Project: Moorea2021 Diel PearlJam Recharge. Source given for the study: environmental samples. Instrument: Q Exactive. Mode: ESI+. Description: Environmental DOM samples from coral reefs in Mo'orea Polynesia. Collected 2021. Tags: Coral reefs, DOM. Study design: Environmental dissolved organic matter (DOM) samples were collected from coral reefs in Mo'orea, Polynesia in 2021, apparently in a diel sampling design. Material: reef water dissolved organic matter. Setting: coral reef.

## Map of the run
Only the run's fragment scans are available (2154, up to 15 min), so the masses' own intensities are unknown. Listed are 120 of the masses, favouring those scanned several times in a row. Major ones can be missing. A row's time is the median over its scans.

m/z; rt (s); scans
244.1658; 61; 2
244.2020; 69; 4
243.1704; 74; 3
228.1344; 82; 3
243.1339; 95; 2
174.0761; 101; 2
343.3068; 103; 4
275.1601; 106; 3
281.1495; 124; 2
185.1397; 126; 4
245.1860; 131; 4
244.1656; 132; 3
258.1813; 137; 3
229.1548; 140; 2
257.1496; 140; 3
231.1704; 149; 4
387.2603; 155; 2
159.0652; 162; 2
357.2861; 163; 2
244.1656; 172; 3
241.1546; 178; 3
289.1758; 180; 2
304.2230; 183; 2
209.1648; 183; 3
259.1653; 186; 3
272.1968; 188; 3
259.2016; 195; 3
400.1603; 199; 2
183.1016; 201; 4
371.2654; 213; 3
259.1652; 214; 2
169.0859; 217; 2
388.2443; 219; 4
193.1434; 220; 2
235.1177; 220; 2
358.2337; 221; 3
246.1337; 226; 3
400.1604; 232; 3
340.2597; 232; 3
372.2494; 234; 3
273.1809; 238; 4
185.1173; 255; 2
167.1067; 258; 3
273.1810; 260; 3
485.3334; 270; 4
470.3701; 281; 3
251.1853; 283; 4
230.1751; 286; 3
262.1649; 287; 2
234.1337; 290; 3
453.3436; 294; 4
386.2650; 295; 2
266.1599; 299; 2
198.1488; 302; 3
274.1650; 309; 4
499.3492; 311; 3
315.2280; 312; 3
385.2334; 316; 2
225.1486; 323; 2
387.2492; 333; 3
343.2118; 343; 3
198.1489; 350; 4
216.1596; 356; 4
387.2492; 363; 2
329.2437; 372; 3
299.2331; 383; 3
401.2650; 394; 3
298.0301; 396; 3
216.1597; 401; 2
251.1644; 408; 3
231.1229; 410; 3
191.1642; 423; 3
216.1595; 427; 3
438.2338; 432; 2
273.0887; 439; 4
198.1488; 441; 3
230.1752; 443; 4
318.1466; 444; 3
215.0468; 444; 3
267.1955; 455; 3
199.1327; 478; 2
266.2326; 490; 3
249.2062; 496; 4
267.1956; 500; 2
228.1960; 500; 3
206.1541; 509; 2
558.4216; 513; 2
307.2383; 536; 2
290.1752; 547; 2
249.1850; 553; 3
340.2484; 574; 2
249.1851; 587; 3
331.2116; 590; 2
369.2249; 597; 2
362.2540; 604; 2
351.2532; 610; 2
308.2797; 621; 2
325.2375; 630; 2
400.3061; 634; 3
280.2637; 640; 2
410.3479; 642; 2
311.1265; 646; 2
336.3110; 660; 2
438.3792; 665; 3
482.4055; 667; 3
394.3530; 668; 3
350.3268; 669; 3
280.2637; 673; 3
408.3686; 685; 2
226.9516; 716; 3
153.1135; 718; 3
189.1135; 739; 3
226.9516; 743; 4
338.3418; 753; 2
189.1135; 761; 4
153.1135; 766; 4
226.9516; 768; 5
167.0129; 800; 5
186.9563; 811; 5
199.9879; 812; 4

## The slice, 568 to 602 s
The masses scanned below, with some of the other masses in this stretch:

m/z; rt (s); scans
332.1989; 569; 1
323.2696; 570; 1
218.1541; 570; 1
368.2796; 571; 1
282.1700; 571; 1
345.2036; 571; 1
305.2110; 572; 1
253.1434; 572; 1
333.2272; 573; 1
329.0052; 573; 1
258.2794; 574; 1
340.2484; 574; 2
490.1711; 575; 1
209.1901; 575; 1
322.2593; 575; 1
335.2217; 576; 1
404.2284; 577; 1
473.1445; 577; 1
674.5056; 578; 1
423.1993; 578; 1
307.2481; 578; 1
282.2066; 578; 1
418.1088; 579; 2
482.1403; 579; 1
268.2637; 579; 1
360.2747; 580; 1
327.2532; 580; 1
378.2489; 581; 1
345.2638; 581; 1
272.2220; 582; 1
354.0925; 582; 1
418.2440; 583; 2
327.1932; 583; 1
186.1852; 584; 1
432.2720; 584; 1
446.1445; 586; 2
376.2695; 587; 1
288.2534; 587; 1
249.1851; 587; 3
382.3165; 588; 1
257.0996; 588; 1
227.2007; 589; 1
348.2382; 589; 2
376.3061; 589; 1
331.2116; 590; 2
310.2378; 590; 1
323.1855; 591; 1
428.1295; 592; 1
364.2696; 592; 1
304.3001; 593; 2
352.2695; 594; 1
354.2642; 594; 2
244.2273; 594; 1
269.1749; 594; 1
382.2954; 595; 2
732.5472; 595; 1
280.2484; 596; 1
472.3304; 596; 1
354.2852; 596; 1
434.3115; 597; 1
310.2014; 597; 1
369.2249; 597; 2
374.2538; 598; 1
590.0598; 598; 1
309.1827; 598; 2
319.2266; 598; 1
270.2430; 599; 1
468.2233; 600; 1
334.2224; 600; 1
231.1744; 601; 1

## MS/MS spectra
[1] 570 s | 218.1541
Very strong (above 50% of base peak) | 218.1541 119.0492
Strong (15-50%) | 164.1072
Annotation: Ion C14H20NO+, likely [M+H]+ of C14H19NO; structure open. (p = 0.98). Likely class: Benzene and substituted derivatives.
Assigned peaks: 119.0492: C8H7O+ (loss of C6H13N); 164.1072: C10H14NO+ (loss of C4H6); 218.1541: C14H20NO+ precursor

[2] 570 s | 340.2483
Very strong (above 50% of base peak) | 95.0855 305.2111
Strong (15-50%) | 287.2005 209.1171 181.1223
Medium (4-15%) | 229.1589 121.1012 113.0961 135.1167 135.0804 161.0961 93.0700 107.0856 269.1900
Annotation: Ion formula C19H34NO4+; adduct and structure open. (p = 1.00).
Assigned peaks: 93.0700: C7H9+; 95.0855: C7H11+; 107.0856: C8H11+; 113.0961: C7H13O+; 121.1012: C9H13+; 135.0804: C9H11O+; 135.1167: C10H15+; 161.0961: C11H13O+; 181.1223: C11H17O2+; 209.1171: C12H17O3+; 229.1589: C16H21O+; 269.1900: C19H25O+; 287.2005: C19H27O2+ (loss of 2 H2O + NH3); 305.2111: C19H29O3+ (loss of H2O + NH3)

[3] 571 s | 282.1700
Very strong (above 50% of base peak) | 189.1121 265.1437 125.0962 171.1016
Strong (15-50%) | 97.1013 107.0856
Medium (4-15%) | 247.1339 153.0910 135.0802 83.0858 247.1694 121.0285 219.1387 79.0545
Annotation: Ion C15H24NO4+, likely [M+NH4]+ of C15H20O4; structure open. (p = 0.99).
Assigned peaks: 79.0545: C6H7+; 83.0858: C6H11+; 97.1013: C7H13+; 107.0856: C8H11+; 121.0285: C7H5O2+; 125.0962: C8H13O+; 135.0802: C9H11O+; 153.0910: C9H13O2+; 171.1016: C9H15O3+; 189.1121: C9H17O4+ (loss of C6H7N); 219.1387: C14H19O2+ (loss of CH5NO2); 247.1339: C15H19O3+ (loss of H2O + NH3); 265.1437: C15H21O4+ (loss of NH3)

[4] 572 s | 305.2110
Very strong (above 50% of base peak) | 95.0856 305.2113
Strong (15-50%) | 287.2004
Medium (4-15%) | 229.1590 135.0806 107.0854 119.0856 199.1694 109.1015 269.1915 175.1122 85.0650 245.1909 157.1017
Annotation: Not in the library, but it fragments like Isopetasol (CC(C)=C1CC2(C)C(=CC1=O)CCC(O)C2C) offset by +70.0419 = +C4H6O. (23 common, 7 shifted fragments) Ion C19H29O3+, neutral C19H28O3. The formula is firmer than the structure.
Assigned peaks: 95.0856: C7H11+; 107.0854: C8H11+; 109.1015: C8H13+; 119.0856: C9H11+; 135.0806: C9H11O+; 157.1017: C12H13+; 175.1122: C12H15O+; 229.1590: C16H21O+ (loss of C3H8O2); 245.1909: C17H25O+ (loss of C2H4O2); 287.2004: C19H27O2+ (loss of H2O); 305.2113: C19H29O3+ precursor

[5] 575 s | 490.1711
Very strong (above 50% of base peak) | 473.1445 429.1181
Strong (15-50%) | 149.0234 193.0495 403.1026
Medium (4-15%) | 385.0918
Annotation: Ion C24H28NO10+, likely [M+NH4]+ of C24H24O10; structure open. (p = 0.98). Likely class: Carboxylic acids and derivatives.
Assigned peaks: 149.0234: C8H5O3+; 193.0495: C10H9O4+; 385.0918: C20H17O8+; 403.1026: C20H19O9+ (loss of C4H9NO); 429.1181: C22H21O9+ (loss of C2H7NO); 473.1445: C24H25O10+ (loss of NH3)
Candidates for C24H24O10 [M+NH4]+, with the chance of each: O=C1OCCOCCOC(=O)c2ccc(cc2)C(=O)OCCOCCOC(=O)c2ccc1cc2 (0.22); O=C1OCCOCCOC(=O)c2cccc(c2)C(=O)OCCOCCOC(=O)c2cccc1c2 (0.13); O=C1OCCOCCOC(=O)c2ccccc2C(=O)OCCOCCOC(=O)c2ccccc21 (0.05); other (0.60)

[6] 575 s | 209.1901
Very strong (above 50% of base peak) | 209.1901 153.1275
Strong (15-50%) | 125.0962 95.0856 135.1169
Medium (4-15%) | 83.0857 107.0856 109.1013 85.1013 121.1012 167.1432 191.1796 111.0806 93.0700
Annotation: Ion formula C14H25O+; adduct and structure open. (p = 1.00).
Assigned peaks: 83.0857: C6H11+; 85.1013: C6H13+; 93.0700: C7H9+; 95.0856: C7H11+; 107.0856: C8H11+; 109.1013: C8H13+; 111.0806: C7H11O+ (loss of C7H14); 121.1012: C9H13+ (loss of C5H12O); 125.0962: C8H13O+ (loss of C6H12); 135.1169: C10H15+ (loss of C4H10O); 153.1275: C10H17O+ (loss of C4H8); 167.1432: C11H19O+ (loss of C3H6); 191.1796: C14H23+ (loss of H2O); 209.1901: C14H25O+ precursor

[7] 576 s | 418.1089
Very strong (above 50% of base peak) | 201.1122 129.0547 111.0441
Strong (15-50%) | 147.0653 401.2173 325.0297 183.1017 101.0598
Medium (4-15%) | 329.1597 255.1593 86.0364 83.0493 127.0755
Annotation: Tentative formulas, best first: C15H20N3O11+ 0.53. If right, neutral C15H19N3O11, [M+H]+. Under C15H20N3O11+: assigned product ions: 325.0297 C12H9N2O9+, 201.1122 C10H17O4+, 183.1017 C10H15O3+, 147.0653 C6H11O4+, 129.0547 C6H9O3+, 127.0755 C7H11O2+, 111.0441 C6H7O2+, 101.0598 C5H9O2+, 83.0493 C5H7O+.

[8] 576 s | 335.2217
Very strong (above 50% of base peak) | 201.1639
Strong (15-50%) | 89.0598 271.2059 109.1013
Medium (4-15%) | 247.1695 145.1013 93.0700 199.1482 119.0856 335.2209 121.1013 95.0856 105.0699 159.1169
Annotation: Ion formula C20H31O4+; adduct and structure open. (p = 1.00).
Assigned peaks: 93.0700: C7H9+; 95.0856: C7H11+; 105.0699: C8H9+; 109.1013: C8H13+; 119.0856: C9H11+; 121.1013: C9H13+; 145.1013: C11H13+; 159.1169: C12H15+; 199.1482: C15H19+; 201.1639: C15H21+; 247.1695: C16H23O2+ (loss of C4H8O2); 271.2059: C19H27O+ (loss of CH2O2 + H2O); 335.2209: C20H31O4+ precursor

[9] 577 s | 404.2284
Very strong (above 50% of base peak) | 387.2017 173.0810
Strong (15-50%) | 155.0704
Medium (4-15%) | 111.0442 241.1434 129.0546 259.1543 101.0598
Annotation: Ion C19H34NO8+, likely [M+NH4]+ of C19H30O8; structure open. (p = 0.98). Likely class: Carboxylic acids and derivatives.
Assigned peaks: 101.0598: C5H9O2+; 111.0442: C6H7O2+; 129.0546: C6H9O3+; 155.0704: C8H11O3+; 173.0810: C8H13O4+; 241.1434: C13H21O4+; 259.1543: C13H23O5+; 387.2017: C19H31O8+ (loss of NH3)
Candidates for C19H30O8 [M+NH4]+, with the chance of each: CC1(C)COC(=O)CCCCC(=O)OCCOC(=O)CCCCC(=O)OC1 (0.43); other (0.57)

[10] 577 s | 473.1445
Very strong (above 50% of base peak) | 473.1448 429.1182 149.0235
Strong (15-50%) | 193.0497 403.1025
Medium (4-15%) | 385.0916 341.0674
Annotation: Elutes with scan 5, and together they fit one molecule, C24H24O10, as [M+NH4]+ there and [M+H]+ here. Tentatively O=C1OCCOCCOC(=O)c2cccc(c2)C(=O)OCCOCCOC(=O)c2cccc1c2 or a related isomer (C24H24O10, [M+H]+). (p = 0.52).
Assigned peaks: 149.0235: C8H5O3+; 193.0497: C10H9O4+; 385.0916: C20H17O8+ (loss of C4H8O2); 403.1025: C20H19O9+ (loss of C4H6O); 429.1182: C22H21O9+ (loss of C2H4O); 473.1448: C24H25O10+ precursor

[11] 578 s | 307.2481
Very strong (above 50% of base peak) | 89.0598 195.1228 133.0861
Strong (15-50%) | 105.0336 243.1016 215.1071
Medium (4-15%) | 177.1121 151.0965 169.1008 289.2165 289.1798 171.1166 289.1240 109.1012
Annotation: Ion C16H35O5+, likely [M+H]+ of C16H34O5; structure open. (p = 0.98). Likely class: Organooxygen compounds.
Assigned peaks: 89.0598: C4H9O2+; 109.1012: C8H13+; 133.0861: C6H13O3+; 151.0965: C6H15O4+; 177.1121: C8H17O4+; 195.1228: C8H19O5+
Candidates for C16H34O5 [M+H]+, with the chance of each: CCCCCCCCOCCOCCOCCOCCO (0.28); other (0.72)

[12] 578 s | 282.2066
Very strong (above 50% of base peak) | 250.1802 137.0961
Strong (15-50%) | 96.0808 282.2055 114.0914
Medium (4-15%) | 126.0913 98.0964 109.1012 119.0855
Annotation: Ion formula C16H28NO3+; adduct and structure open. (p = 0.99).
Assigned peaks: 96.0808: C6H10N+; 98.0964: C6H12N+; 109.1012: C8H13+; 114.0914: C6H12NO+; 119.0855: C9H11+; 126.0913: C7H12NO+; 137.0961: C9H13O+; 250.1802: C15H24NO2+ (loss of CH4O); 282.2055: C16H28NO3+ precursor

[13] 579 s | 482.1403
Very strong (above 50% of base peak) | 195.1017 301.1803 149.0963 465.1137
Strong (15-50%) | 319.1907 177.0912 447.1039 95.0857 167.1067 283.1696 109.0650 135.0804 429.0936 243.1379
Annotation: Losses from the precursor: NH3 to 465.1137, H2O + NH3 to 447.1039. By mass alone: 149.0963 C10H13O+, 135.0804 C9H11O+, 109.0650 C7H9O+, 95.0857 C7H11+.

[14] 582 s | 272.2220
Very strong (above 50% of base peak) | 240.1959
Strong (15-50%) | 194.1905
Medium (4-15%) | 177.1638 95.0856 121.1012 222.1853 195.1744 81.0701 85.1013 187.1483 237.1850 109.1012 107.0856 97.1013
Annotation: Ion formula C15H30NO3+; adduct and structure open. (p = 1.00).
Assigned peaks: 81.0701: C6H9+; 85.1013: C6H13+; 95.0856: C7H11+; 97.1013: C7H13+; 107.0856: C8H11+; 109.1012: C8H13+; 121.1012: C9H13+; 177.1638: C13H21+; 187.1483: C14H19+; 194.1905: C13H24N+ (loss of C2H6O3); 195.1744: C13H23O+ (loss of C2H7NO2); 222.1853: C14H24NO+; 237.1850: C15H25O2+ (loss of H2O + NH3); 240.1959: C14H26NO2+ (loss of CH4O)

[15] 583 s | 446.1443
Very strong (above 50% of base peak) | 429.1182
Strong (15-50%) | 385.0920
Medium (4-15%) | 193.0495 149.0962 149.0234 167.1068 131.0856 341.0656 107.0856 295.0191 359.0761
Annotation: Ion C22H24NO9+, likely [M+NH4]+ of C22H20O9; structure open. (p = 0.98). Likely class: Carboxylic acids and derivatives.
Assigned peaks: 107.0856: C8H11+; 131.0856: C10H11+; 149.0234: C8H5O3+; 149.0962: C10H13O+; 167.1068: C10H15O2+; 193.0495: C10H9O4+; 341.0656: C18H13O7+; 359.0761: C18H15O8+ (loss of C4H9NO); 385.0920: C20H17O8+ (loss of C2H7NO); 429.1182: C22H21O9+ (loss of NH3)
Candidates for C22H20O9 [M+NH4]+, with the chance of each: O=C1OCCOCCOC(=O)c2ccc(cc2)C(=O)OCCOC(=O)c2ccc1cc2 (0.26); O=C1OCCOCCOC(=O)c2cccc(c2)C(=O)OCCOC(=O)c2cccc1c2 (0.12); O=C1OCCOCCOC(=O)c2ccccc2C(=O)OCCOC(=O)c2ccccc21 (0.09); other (0.53)

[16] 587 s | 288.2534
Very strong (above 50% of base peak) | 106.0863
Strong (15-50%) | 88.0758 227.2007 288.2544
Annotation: Lauryl diethanolamide, CCCCCCCCCCCC(=O)N(CCO)CCO or a close isomer (C16H33NO3, [M+H]+). (p = 0.99). Likely class: Fatty Acyls.
Assigned peaks: 88.0758: C4H10NO+; 106.0863: C4H12NO2+; 227.2007: C14H27O2+ (loss of C2H7NO); 288.2544: C16H34NO3+ precursor

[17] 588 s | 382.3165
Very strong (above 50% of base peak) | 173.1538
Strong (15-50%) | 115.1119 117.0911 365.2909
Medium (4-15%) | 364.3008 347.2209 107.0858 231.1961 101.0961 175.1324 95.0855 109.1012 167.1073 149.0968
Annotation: Losses from the precursor: NH3 to 365.2909. By mass alone: 173.1538 C10H21O2+, 167.1073 C10H15O2+, 149.0968 C10H13O+, 117.0911 C6H13O2+, 115.1119 C7H15O+, 109.1012 C8H13+, 107.0858 C8H11+, 101.0961 C6H13O+, 95.0855 C7H11+.

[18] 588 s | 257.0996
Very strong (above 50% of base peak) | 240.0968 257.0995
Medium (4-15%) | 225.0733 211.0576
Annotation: Ion C16H17OS+, likely [M+H]+ of C16H16OS; structure open. (p = 0.90).
Assigned peaks: 211.0576: C14H11S+ (loss of C2H6O); 225.0733: C15H13S+ (loss of CH4O); 240.0968: C16H16S+•; 257.0995: C16H17OS+ precursor
Candidates for C16H16OS [M+H]+, with the chance of each: 3-ethyl-8-methyl-6H-benzo[c]thiochromene 5-oxide, CCc1ccc2c(c1)S(=O)Cc1cc(C)ccc1-2 (0.04); 2,9,9-trimethylthioxanthene 10-oxide, Cc1ccc2c(c1)C(C)(C)c1ccccc1S2=O (0.03); CCc1ccc2c(c1)S(=O)c1cc(CC)ccc1-2 (in silico) (0.03); other (0.90)

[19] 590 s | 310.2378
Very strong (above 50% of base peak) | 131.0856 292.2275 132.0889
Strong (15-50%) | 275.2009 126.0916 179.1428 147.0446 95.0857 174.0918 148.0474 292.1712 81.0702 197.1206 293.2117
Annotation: Ion formula C18H32NO3+; adduct and structure open. (p = 1.00).
Assigned peaks: 81.0702: C6H9+; 95.0857: C7H11+; 131.0856: C10H11+; 147.0446: C9H7O2+; 179.1428: C12H19O+; 275.2009: C18H27O2+ (loss of H2O + NH3); 292.2275: C18H30NO2+ (loss of H2O); 293.2117: C18H29O3+ (loss of NH3)

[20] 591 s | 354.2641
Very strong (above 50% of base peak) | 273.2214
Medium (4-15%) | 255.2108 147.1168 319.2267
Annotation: Ion formula C20H36NO4+; adduct and structure open. (p = 1.00). Likely class: Prenol lipids.
Assigned peaks: 147.1168: C11H15+; 255.2108: C19H27+; 273.2214: C19H29O+; 319.2267: C20H31O3+ (loss of H2O + NH3)

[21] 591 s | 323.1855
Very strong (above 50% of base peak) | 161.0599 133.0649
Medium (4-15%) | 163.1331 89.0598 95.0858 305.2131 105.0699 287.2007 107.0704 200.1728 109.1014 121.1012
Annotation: Ion C18H27O5+, likely [M+H]+ of C18H26O5; structure open. (p = 0.96).
Assigned peaks: 95.0858: C7H11+; 105.0699: C8H9+; 107.0704: C4H11O3+; 109.1014: C8H13+; 121.1012: C9H13+; 133.0649: C9H9O+; 161.0599: C10H9O2+; 163.1331: C8H19O3+

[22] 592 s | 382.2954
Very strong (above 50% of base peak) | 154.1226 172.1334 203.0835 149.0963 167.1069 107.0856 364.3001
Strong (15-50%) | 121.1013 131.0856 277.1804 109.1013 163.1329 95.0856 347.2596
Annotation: Ion formula C22H40NO4+; adduct and structure open. A better scan would help confirm this. (p = 0.95).
Assigned peaks: 95.0856: C7H11+; 107.0856: C8H11+; 109.1013: C8H13+; 121.1013: C9H13+; 131.0856: C10H11+; 149.0963: C10H13O+; 154.1226: C9H16NO+; 163.1329: C8H19O3+; 167.1069: C10H15O2+; 172.1334: C9H18NO2+; 347.2596: C22H35O3+ (loss of H2O + NH3)

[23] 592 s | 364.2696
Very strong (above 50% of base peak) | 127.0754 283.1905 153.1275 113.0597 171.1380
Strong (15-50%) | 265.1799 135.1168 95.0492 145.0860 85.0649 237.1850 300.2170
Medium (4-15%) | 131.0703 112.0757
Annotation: Ion C18H38NO6+, likely [M+NH4]+ of C18H34O6; structure open. (p = 0.98).
Assigned peaks: 85.0649: C5H9O+; 95.0492: C6H7O+; 113.0597: C6H9O2+; 127.0754: C7H11O2+; 131.0703: C6H11O3+; 135.1168: C10H15+; 145.0860: C7H13O3+; 153.1275: C10H17O+; 171.1380: C10H19O2+; 237.1850: C15H25O2+; 265.1799: C16H25O3+; 283.1905: C16H27O4+; 300.2170: C16H30NO4+

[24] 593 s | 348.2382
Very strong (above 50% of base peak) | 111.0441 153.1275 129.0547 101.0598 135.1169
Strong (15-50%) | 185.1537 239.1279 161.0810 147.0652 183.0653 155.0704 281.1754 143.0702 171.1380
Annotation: Ion C17H34NO6+, likely [M+NH4]+ of C17H30O6; structure open. (p = 0.97). Likely class: Fatty Acyls.
Assigned peaks: 101.0598: C5H9O2+; 111.0441: C6H7O2+; 129.0547: C6H9O3+; 135.1169: C10H15+; 143.0702: C7H11O3+; 147.0652: C6H11O4+; 153.1275: C10H17O+; 155.0704: C8H11O3+; 161.0810: C7H13O4+; 171.1380: C10H19O2+; 183.0653: C9H11O4+; 185.1537: C11H21O2+; 281.1754: C16H25O4+

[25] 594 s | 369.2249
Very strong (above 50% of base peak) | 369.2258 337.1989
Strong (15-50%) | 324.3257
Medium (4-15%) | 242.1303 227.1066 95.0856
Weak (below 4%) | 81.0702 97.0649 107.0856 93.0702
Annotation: Ion C18H34NaO6+, likely [M+Na]+ of C18H34O6; structure open. (p = 0.84).
Assigned peaks: 81.0702: C6H9+; 93.0702: C7H9+; 95.0856: C7H11+; 97.0649: C6H9O+; 107.0856: C8H11+; 337.1989: C17H30NaO5+ (loss of CH4O); 369.2258: C18H34NaO6+ precursor

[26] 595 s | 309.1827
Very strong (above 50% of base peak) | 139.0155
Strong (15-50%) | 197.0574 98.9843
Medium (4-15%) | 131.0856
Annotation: Best ion formula, uncertain: C14H30O5P+. (p = 0.59).
Assigned peaks: 98.9843: H4O4P+; 131.0856: C10H11+; 139.0155: C3H8O4P+; 197.0574: C6H14O5P+

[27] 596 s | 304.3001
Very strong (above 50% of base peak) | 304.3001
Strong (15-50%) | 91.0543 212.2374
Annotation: Benzododecinium, CCCCCCCCCCCC[N+](C)(C)Cc1ccccc1 or a close isomer (C21H38N, [M]+). (p = 0.97). Likely class: Benzene and substituted derivatives.
Assigned peaks: 91.0543: C7H7+; 212.2374: C14H30N+ (loss of C7H8); 304.3001: C21H38N+ precursor

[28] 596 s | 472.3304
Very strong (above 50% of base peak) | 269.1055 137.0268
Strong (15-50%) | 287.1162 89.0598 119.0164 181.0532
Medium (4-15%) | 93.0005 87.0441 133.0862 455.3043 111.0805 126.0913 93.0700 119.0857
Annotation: By mass alone: 133.0862 C6H13O3+, 126.0913 C7H12NO+, 119.0857 C9H11+, 111.0805 C7H11O+, 93.0700 C7H9+, 89.0598 C4H9O2+, 87.0441 C4H7O2+.

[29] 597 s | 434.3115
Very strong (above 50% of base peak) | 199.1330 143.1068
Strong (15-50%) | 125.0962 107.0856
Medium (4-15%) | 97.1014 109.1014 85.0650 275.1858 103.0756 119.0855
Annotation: Ion C22H44NO7+, likely [M+NH4]+ of C22H40O7; structure open. (p = 0.90).
Assigned peaks: 85.0650: C5H9O+; 97.1014: C7H13+; 103.0756: C5H11O2+; 107.0856: C8H11+; 109.1014: C8H13+; 119.0855: C9H11+; 125.0962: C8H13O+; 143.1068: C8H15O2+; 199.1330: C11H19O3+; 275.1858: C14H27O5+

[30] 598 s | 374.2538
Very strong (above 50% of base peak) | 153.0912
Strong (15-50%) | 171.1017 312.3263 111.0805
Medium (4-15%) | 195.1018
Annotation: Ion C19H36NO6+, likely [M+NH4]+ of C19H32O6; structure open. (p = 0.91).
Assigned peaks: 111.0805: C7H11O+; 153.0912: C9H13O2+; 171.1017: C9H15O3+; 195.1018: C11H15O3+

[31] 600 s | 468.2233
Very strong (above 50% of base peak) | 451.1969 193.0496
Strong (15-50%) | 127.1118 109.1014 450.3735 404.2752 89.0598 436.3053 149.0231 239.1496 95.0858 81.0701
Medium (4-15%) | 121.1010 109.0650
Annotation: Best ion formula, uncertain: C23H34NO9+. (p = 0.72).
Assigned peaks: 81.0701: C6H9+; 89.0598: C4H9O2+; 95.0858: C7H11+; 109.0650: C7H9O+; 109.1014: C8H13+; 121.1010: C9H13+; 127.1118: C8H15O+; 149.0231: C8H5O3+; 193.0496: C10H9O4+; 239.1496: C10H23O6+; 451.1969: C23H31O9+ (loss of NH3)

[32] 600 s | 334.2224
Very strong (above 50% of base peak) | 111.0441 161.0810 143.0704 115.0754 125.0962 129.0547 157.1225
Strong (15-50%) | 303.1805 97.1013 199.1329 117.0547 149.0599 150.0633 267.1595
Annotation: Ion C16H32NO6+, likely [M+NH4]+ of C16H28O6; structure open. (p = 0.99). Likely class: Fatty Acyls.
Assigned peaks: 97.1013: C7H13+; 111.0441: C6H7O2+; 115.0754: C6H11O2+; 117.0547: C5H9O3+; 125.0962: C8H13O+; 129.0547: C6H9O3+; 143.0704: C7H11O3+; 149.0599: C9H9O2+; 157.1225: C9H17O2+; 161.0810: C7H13O4+; 199.1329: C11H19O3+; 267.1595: C15H23O4+; 303.1805: C15H27O6+ (loss of CH5N)

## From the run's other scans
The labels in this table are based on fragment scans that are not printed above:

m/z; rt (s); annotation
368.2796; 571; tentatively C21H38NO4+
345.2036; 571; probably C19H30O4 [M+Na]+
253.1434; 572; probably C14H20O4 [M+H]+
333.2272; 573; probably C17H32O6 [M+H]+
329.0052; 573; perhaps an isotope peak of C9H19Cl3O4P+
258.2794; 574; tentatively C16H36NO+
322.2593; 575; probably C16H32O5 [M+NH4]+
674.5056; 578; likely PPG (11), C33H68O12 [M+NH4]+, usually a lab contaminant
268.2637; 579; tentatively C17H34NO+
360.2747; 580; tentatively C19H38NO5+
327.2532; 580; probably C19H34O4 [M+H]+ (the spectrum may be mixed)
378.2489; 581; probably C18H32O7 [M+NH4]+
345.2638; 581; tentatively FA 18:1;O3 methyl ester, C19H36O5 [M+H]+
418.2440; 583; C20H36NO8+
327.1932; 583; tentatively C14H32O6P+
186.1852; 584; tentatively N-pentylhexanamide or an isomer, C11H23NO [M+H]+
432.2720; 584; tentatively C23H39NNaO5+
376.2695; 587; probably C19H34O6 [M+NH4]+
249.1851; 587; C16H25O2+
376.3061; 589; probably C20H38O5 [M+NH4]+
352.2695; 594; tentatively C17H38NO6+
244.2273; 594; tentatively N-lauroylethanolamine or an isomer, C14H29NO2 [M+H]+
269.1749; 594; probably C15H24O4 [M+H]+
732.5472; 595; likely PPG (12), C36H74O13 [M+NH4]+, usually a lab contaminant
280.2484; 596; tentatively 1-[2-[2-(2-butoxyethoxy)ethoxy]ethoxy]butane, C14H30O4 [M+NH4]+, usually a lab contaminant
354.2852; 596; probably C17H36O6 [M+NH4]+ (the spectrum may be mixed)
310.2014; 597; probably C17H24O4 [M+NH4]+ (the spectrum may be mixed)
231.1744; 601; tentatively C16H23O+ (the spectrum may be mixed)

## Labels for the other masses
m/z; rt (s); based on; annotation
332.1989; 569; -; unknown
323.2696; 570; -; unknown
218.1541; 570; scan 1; probably C14H19NO [M+H]+
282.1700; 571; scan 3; probably C15H20O4 [M+NH4]+
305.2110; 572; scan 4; C19H29O3+
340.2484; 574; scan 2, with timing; probably [M+NH4]+ of the molecule that gives 345.2036 (C19H30O4)
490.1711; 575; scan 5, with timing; probably [M+NH4]+ of the molecule that gives 473.1445 (C24H24O10), usually a lab contaminant
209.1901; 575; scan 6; C14H25O+
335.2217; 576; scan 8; C20H31O4+
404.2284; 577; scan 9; probably C19H30O8 [M+NH4]+
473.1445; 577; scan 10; tentatively O=C1OCCOCCOC(=O)c2cccc(c2)C(=O)OCCOCCOC(=O)c2cccc1c2 or an isomer, C24H24O10 [M+H]+, usually a lab contaminant
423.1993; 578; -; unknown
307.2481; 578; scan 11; probably C16H34O5 [M+H]+
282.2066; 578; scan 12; C16H28NO3+
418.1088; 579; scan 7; unknown
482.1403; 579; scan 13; unknown
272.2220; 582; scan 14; C15H30NO3+
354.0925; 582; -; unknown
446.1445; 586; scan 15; probably C22H20O9 [M+NH4]+
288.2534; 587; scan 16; Lauryl diethanolamide or an isomer, C16H33NO3 [M+H]+, usually a lab contaminant
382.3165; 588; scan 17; unknown
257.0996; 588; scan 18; probably C16H16OS [M+H]+
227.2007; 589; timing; probably [M+H-NH3]+ of the molecule that gives 244.2273 (tentatively N-lauroylethanolamine or an isomer)
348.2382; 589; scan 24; probably C17H30O6 [M+NH4]+
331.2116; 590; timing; probably [M+H]+ of the molecule that gives 348.2382 (C17H30O6)
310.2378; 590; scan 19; C18H32NO3+
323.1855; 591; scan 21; probably C18H26O5 [M+H]+
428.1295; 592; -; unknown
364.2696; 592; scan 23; probably C18H34O6 [M+NH4]+
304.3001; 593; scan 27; Benzododecinium or an isomer, C21H38N [M]+, usually a lab contaminant
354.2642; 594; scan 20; C20H36NO4+
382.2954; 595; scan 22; probably C22H40NO4+
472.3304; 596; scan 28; unknown
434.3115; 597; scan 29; probably C22H40O7 [M+NH4]+
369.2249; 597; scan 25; probably C18H34O6 [M+Na]+
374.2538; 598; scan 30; probably C19H32O6 [M+NH4]+
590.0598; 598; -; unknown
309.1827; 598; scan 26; tentatively C14H30O5P+
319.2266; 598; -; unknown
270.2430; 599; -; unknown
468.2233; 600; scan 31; tentatively C23H34NO9+
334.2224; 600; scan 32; probably C16H28O6 [M+NH4]+

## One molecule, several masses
- At 571 s, 2 masses probably come from one molecule, C19H30O4: 345.2036 [M+Na]+ and 340.2484 [M+NH4]+.
- At 577 s, 2 masses probably come from one molecule, tentatively O=C1OCCOCCOC(=O)c2cccc(c2)C(=O)OCCOCCOC(=O)c2cccc1c2 or an isomer (C24H24O10), usually a lab contaminant: 473.1445 [M+H]+ and 490.1711 [M+NH4]+.
- At 589 s, 2 masses probably come from one molecule, C17H30O6: 348.2382 [M+NH4]+ and 331.2116 [M+H]+.
- At 594 s, 2 masses probably come from one molecule, tentatively N-lauroylethanolamine or an isomer (C14H29NO2): 244.2273 [M+H]+ and 227.2007 [M+H-NH3]+.